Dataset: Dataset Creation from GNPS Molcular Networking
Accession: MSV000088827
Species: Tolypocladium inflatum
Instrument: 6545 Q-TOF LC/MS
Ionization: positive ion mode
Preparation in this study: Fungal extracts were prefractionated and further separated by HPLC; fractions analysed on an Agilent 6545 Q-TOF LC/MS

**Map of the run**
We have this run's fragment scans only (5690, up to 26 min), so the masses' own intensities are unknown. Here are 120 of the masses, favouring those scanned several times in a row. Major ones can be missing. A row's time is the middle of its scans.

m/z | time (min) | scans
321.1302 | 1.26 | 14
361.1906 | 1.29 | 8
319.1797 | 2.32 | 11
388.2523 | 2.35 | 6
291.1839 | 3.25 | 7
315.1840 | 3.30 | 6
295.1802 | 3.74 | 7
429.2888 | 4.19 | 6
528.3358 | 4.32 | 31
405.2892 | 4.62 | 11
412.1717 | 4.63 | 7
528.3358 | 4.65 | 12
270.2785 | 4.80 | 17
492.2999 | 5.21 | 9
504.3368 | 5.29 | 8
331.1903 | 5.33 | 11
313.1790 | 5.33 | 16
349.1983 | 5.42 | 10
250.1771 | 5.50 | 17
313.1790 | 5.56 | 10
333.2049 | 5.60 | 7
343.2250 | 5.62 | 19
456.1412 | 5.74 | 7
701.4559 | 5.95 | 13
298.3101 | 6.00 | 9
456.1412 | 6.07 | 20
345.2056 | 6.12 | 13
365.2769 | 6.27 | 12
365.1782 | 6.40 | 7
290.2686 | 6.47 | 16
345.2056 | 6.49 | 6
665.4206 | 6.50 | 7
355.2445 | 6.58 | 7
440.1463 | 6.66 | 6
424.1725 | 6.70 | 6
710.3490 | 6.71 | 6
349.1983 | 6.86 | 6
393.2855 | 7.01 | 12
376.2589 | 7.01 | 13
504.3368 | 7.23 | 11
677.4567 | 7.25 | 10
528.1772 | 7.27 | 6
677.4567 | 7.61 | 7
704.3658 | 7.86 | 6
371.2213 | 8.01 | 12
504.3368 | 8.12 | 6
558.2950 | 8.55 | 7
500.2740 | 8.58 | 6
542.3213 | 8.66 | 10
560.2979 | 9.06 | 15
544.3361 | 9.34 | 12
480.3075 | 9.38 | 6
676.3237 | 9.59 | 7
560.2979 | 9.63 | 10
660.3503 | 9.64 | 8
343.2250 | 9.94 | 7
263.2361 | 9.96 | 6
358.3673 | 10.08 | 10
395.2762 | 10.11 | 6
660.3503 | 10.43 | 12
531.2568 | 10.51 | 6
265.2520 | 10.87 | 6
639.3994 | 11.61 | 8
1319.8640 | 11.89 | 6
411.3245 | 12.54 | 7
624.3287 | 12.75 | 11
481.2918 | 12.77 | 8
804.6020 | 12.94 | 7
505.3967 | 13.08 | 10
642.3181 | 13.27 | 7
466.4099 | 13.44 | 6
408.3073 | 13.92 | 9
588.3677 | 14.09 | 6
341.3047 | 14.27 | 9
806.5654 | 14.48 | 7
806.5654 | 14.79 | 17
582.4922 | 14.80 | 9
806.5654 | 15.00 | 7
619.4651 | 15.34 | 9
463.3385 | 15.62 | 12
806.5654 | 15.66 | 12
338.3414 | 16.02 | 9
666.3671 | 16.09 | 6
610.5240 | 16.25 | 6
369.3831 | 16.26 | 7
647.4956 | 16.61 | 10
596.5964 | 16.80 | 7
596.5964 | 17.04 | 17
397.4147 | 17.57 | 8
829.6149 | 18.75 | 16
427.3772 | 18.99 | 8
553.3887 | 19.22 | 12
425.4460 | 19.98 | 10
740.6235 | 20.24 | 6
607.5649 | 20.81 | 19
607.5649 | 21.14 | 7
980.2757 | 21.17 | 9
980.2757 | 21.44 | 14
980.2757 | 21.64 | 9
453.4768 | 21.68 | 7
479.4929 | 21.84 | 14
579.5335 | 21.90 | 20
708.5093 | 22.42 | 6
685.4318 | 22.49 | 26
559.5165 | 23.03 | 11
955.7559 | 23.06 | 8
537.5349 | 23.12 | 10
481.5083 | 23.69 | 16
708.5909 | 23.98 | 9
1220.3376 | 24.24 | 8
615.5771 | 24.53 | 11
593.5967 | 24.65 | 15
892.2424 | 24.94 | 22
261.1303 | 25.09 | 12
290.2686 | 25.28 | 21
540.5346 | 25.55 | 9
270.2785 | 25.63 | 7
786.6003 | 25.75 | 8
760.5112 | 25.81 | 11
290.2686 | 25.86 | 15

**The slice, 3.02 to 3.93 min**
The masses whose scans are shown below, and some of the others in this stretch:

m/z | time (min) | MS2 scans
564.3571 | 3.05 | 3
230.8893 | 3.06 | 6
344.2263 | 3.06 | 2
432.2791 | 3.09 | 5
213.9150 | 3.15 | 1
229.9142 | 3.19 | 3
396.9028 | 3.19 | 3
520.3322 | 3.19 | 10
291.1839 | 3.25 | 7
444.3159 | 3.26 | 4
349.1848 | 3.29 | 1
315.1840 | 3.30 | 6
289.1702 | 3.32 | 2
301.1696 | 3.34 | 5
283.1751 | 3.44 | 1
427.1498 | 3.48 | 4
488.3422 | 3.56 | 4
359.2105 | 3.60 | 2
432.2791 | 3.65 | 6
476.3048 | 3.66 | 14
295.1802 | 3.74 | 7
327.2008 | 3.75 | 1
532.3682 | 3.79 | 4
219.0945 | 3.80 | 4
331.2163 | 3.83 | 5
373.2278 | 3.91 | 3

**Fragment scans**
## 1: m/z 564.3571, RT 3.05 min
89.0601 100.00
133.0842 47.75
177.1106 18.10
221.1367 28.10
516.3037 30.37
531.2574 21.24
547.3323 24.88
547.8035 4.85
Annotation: Ion formula C24H54NO13+; adduct and structure open. Confidence 0.96. Likely class: Organooxygen compounds. A better scan would help confirm this.
Peaks:
547.3323 C24H51O13+
516.3037 C22H46NO12+
89.0601 C4H9O2+

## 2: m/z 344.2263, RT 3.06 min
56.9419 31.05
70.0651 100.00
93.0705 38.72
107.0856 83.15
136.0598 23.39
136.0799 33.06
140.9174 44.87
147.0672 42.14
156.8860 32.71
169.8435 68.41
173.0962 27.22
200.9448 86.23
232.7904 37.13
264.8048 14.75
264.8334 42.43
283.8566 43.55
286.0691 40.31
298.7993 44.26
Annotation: Small ions: 107.0856 C8H11+, 93.0705 C7H9+, 70.0651 C4H8N+. Possible markers: 70.0651 (proline immonium).

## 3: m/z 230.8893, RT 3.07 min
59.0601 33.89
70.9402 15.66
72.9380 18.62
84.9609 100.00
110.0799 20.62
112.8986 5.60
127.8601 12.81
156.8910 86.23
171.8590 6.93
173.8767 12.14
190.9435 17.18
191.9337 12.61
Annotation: Reads as inorganic or metal-containing ion. Confidence 0.80.

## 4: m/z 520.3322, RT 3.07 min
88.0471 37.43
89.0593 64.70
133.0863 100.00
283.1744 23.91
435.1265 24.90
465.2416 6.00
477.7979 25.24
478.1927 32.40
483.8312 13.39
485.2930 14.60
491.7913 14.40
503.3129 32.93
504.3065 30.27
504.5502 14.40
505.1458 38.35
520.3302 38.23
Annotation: undecaethylene glycol, OCCOCCOCCOCCOCCOCCOCCOCCOCCOCCOCCO; C22H46O12, [M+NH4]+. No standard was run.

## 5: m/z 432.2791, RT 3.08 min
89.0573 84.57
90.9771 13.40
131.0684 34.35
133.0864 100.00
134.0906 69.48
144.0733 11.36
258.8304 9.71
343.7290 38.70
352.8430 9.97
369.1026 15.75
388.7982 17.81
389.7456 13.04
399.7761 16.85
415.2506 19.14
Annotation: Ion formula probably C18H42NO10+. A better scan would help confirm this. Much of the strong signal is not assigned to this ion.

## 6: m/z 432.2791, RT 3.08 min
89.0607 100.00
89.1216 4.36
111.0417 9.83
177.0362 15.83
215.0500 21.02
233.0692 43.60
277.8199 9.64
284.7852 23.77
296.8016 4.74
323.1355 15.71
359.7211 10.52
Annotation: Ion formula probably C18H42NO10+. A better scan would help confirm this.

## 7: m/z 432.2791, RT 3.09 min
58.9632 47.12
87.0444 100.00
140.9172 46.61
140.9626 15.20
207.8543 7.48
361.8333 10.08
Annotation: Ion formula probably C18H42NO10+. A better scan would help confirm this. Much of the strong signal is not assigned to this ion.

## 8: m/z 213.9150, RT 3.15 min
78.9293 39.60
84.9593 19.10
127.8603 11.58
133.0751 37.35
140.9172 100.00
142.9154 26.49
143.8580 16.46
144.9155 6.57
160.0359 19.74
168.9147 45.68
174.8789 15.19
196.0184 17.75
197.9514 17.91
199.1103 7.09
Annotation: Reads as inorganic or metal-containing ion. Confidence 0.65.

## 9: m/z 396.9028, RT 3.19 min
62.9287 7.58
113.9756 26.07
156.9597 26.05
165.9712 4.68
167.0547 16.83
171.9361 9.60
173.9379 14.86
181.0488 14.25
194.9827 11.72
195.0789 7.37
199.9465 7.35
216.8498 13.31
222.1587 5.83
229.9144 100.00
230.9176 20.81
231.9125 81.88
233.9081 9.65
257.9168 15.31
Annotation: Reads as inorganic or metal-containing ion. Confidence 0.65.

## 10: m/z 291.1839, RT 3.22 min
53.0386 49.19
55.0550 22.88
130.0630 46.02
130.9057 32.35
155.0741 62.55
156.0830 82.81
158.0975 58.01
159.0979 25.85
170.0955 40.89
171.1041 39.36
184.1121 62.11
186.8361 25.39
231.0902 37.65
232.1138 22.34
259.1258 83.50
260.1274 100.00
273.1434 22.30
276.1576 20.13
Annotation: Small ions: 55.0550 C4H7+, 53.0386 C4H5+.

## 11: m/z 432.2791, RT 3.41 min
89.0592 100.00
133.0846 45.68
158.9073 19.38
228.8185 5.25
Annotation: Ion formula C18H42NO10+; adduct and structure open. Confidence 0.94.
Peaks:
89.0592 C4H9O2+

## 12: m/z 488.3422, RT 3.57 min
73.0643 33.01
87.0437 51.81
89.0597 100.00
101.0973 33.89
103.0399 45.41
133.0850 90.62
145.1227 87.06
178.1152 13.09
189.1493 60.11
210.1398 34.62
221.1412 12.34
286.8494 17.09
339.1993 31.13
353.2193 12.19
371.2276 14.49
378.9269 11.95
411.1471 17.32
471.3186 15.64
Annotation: Ion formula C22H50NO10+; adduct and structure open. Confidence 0.97. Likely class: Organooxygen compounds.
Structure candidates for C22H46O10 [M+NH4]+, most likely first:
CCCCOCCOCCOCCOCCOCCOCCOCCOCCOCCO (0.19)
CCC(C)OCCOCCOCCOCCOCCOCCOCCOCCOCCO (0.07)
none of these (0.74)
Peaks:
471.3186 C22H47O10+
371.2276 C16H35O9+
221.1412 C13H19NO2+•
210.1398 C16H18+•
189.1493 C10H21O3+
145.1227 C8H17O2+
103.0399 C4H7O3+
101.0973 C6H13O+
89.0597 C4H9O2+
87.0437 C4H7O2+
73.0643 C4H9O+

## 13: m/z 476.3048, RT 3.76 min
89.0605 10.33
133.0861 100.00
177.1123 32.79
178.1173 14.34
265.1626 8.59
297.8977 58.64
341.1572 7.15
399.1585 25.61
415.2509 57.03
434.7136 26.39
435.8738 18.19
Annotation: Likely decaethylene glycol, OCCOCCOCCOCCOCCOCCOCCOCCOCCOCCO (C20H42O11, [M+NH4]+).

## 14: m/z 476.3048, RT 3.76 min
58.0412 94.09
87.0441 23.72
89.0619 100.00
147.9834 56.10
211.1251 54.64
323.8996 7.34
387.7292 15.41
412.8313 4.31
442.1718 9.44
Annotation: Ion formula probably C20H46NO11+. Much of the strong signal is not assigned to this ion.

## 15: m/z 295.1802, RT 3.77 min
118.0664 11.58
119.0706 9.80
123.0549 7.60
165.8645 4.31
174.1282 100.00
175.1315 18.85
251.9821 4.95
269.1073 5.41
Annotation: Ion C19H23N2O+, likely [M+H]+ of C19H22N2O; structure open. A better scan would help confirm this. Confidence 0.77.
Peaks:
174.1282 C12H16N+
123.0549 C6H7N2O+

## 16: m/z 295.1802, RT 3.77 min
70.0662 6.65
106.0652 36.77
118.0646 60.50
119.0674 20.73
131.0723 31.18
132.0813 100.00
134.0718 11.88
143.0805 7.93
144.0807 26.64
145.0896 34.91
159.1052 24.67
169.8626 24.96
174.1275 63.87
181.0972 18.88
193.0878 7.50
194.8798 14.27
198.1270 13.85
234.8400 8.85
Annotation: Ion C19H23N2O+, likely [M+H]+ of C19H22N2O; structure open. Confidence 0.81.
Peaks:
174.1275 C12H16N+
159.1052 C11H13N+•
145.0896 C10H11N+•
144.0807 C10H10N+
132.0813 C9H10N+
131.0723 C9H9N+•
118.0646 C8H8N+
106.0652 C7H8N+
70.0662 C4H8N+

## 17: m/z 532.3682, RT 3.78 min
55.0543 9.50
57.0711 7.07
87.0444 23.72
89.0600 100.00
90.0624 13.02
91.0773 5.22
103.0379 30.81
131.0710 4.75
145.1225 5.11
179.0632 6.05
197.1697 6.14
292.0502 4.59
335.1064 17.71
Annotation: [M+NH4]+ of C24H50O11; best candidate, uncertain: CCCCOCCOCCOCCOCCOCCOCCOCCOCCOCCOCCO. Confidence 0.59. Likely class: Organooxygen compounds. A better scan would help confirm this.
Structure candidates for C24H50O11 [M+NH4]+, most likely first:
CCCCOCCOCCOCCOCCOCCOCCOCCOCCOCCOCCO (0.59)
none of these (0.41)
Peaks:
145.1225 C8H17O2+
131.0710 C6H11O3+
89.0600 C4H9O2+
87.0444 C4H7O2+
55.0543 C4H7+

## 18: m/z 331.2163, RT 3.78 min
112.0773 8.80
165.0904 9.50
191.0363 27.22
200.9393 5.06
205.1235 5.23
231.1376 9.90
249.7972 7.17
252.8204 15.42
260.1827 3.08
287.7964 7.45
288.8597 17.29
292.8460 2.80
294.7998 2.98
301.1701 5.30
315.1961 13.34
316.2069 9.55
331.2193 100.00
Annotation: Ion formula probably C23H27N2+. A better scan would help confirm this.

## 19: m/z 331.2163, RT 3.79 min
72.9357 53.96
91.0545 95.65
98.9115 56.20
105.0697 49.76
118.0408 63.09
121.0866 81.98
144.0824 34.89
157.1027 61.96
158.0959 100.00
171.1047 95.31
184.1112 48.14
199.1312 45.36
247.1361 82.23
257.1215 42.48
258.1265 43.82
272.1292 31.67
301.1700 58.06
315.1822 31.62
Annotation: Ion formula probably C23H27N2+.

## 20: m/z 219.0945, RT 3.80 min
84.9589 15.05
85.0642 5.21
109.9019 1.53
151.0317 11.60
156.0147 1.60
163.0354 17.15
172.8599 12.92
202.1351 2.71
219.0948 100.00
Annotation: Ion formula probably C12H15N2S+. A better scan would help confirm this.

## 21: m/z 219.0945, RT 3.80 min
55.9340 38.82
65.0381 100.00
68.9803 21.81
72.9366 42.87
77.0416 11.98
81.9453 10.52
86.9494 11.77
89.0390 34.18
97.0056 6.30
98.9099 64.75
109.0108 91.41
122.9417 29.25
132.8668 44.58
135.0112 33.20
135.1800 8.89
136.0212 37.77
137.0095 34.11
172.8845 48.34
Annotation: Ion formula probably C12H15N2S+. A better scan would help confirm this. Much of the strong signal is not assigned to this ion.

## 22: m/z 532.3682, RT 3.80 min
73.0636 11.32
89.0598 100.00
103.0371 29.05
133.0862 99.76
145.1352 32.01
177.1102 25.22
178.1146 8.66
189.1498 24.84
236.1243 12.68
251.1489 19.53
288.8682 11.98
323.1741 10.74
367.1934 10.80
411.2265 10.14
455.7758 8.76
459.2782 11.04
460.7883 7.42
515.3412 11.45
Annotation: Ion formula probably C24H54NO11+. Confidence 0.55. Likely class: Organooxygen compounds.
Structure candidates for C24H50O11 [M+NH4]+, most likely first:
CCCCOCCOCCOCCOCCOCCOCCOCCOCCOCCOCCO (0.07)
OCCOCCOCCOCCOCCCCOCCCCOCCOCCOCCOCCO (0.04)
none of these (0.89)
Peaks:
251.1489 C11H23O6+
189.1498 C10H21O3+
133.0862 C6H13O3+
89.0598 C4H9O2+

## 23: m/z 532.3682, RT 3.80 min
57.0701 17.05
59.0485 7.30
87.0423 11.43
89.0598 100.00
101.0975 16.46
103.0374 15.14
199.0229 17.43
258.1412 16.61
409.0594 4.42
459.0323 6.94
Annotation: [M+NH4]+ of C24H50O11; best candidate, uncertain: CCCCOCCOCCOCCOCCOCCOCCOCCOCCOCCOCCO. Confidence 0.59. Likely class: Organooxygen compounds. A better scan would help confirm this.
Structure candidates for C24H50O11 [M+NH4]+, most likely first:
CCCCOCCOCCOCCOCCOCCOCCOCCOCCOCCOCCO (0.59)
none of these (0.41)
Peaks:
89.0598 C4H9O2+
59.0485 C3H7O+
57.0701 C4H9+

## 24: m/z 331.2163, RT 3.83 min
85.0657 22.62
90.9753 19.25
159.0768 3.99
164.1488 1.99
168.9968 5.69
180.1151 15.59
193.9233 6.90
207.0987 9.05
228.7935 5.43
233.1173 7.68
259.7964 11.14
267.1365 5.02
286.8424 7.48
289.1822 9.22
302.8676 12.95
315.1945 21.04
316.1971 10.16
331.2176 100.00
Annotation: Ion formula probably C23H27N2+. A better scan would help confirm this. Much of the strong signal is not assigned to this ion.

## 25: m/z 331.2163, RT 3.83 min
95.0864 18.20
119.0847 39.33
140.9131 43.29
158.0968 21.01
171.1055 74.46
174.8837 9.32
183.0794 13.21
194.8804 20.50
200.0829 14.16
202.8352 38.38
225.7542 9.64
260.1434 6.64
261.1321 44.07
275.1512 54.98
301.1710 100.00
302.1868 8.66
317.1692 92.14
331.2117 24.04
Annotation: Ion C23H27N2+, likely [M+H]+ of C23H26N2; structure open. Much of the strong signal is not assigned to this ion.

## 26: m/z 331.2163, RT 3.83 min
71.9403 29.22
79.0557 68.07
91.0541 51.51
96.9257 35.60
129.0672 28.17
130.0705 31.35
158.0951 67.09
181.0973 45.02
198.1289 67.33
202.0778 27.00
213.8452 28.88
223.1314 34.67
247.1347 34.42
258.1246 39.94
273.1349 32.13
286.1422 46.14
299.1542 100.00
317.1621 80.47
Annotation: Ion formula probably C23H27N2+. A better scan would help confirm this. Much of the strong signal is not assigned to this ion.

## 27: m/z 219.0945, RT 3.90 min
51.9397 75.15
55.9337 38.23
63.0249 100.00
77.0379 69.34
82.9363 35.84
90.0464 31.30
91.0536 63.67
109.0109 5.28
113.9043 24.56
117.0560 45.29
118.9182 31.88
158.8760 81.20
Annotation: Ion formula probably C12H15N2S+. A better scan would help confirm this.

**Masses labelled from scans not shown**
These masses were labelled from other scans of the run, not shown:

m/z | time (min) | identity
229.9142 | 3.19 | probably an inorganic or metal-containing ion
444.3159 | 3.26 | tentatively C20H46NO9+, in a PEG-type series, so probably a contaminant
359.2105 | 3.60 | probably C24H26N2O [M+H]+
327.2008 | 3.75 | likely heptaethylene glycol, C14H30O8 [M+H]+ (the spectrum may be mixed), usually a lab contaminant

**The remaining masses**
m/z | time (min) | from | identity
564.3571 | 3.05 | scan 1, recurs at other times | probably C24H54NO13+ (perhaps background, or a peak's tail)
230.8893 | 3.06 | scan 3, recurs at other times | probably an inorganic or metal-containing ion (perhaps background, or a peak's tail)
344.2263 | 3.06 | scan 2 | unknown
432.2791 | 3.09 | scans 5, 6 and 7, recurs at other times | tentatively C18H42NO10+ (the spectrum may be mixed) (perhaps background, or a peak's tail)
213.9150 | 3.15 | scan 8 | probably an inorganic or metal-containing ion
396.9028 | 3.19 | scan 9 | probably an inorganic or metal-containing ion
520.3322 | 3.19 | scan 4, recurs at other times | likely undecaethylene glycol, C22H46O12 [M+NH4]+, usually a lab contaminant (perhaps background, or a peak's tail)
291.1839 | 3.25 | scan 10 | unknown
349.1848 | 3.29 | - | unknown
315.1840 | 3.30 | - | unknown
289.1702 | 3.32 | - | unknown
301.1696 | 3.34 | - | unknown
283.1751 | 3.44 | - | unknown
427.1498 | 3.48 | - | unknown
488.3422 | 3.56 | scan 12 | C22H50NO10+, in a PEG-type series, so probably a contaminant
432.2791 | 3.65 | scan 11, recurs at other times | C18H42NO10+ (perhaps background, or a peak's tail)
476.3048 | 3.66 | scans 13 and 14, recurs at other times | likely decaethylene glycol, C20H42O11 [M+NH4]+, usually a lab contaminant (perhaps background, or a peak's tail)
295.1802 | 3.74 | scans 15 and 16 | probably C19H22N2O [M+H]+
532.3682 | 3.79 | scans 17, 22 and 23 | tentatively CCCCOCCOCCOCCOCCOCCOCCOCCOCCOCCOCCO, C24H50O11 [M+NH4]+, usually a lab contaminant
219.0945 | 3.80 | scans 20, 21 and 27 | tentatively C12H15N2S+
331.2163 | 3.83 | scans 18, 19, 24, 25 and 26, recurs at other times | probably C23H26N2 [M+H]+ (the spectrum may be mixed) (perhaps background, or a peak's tail)
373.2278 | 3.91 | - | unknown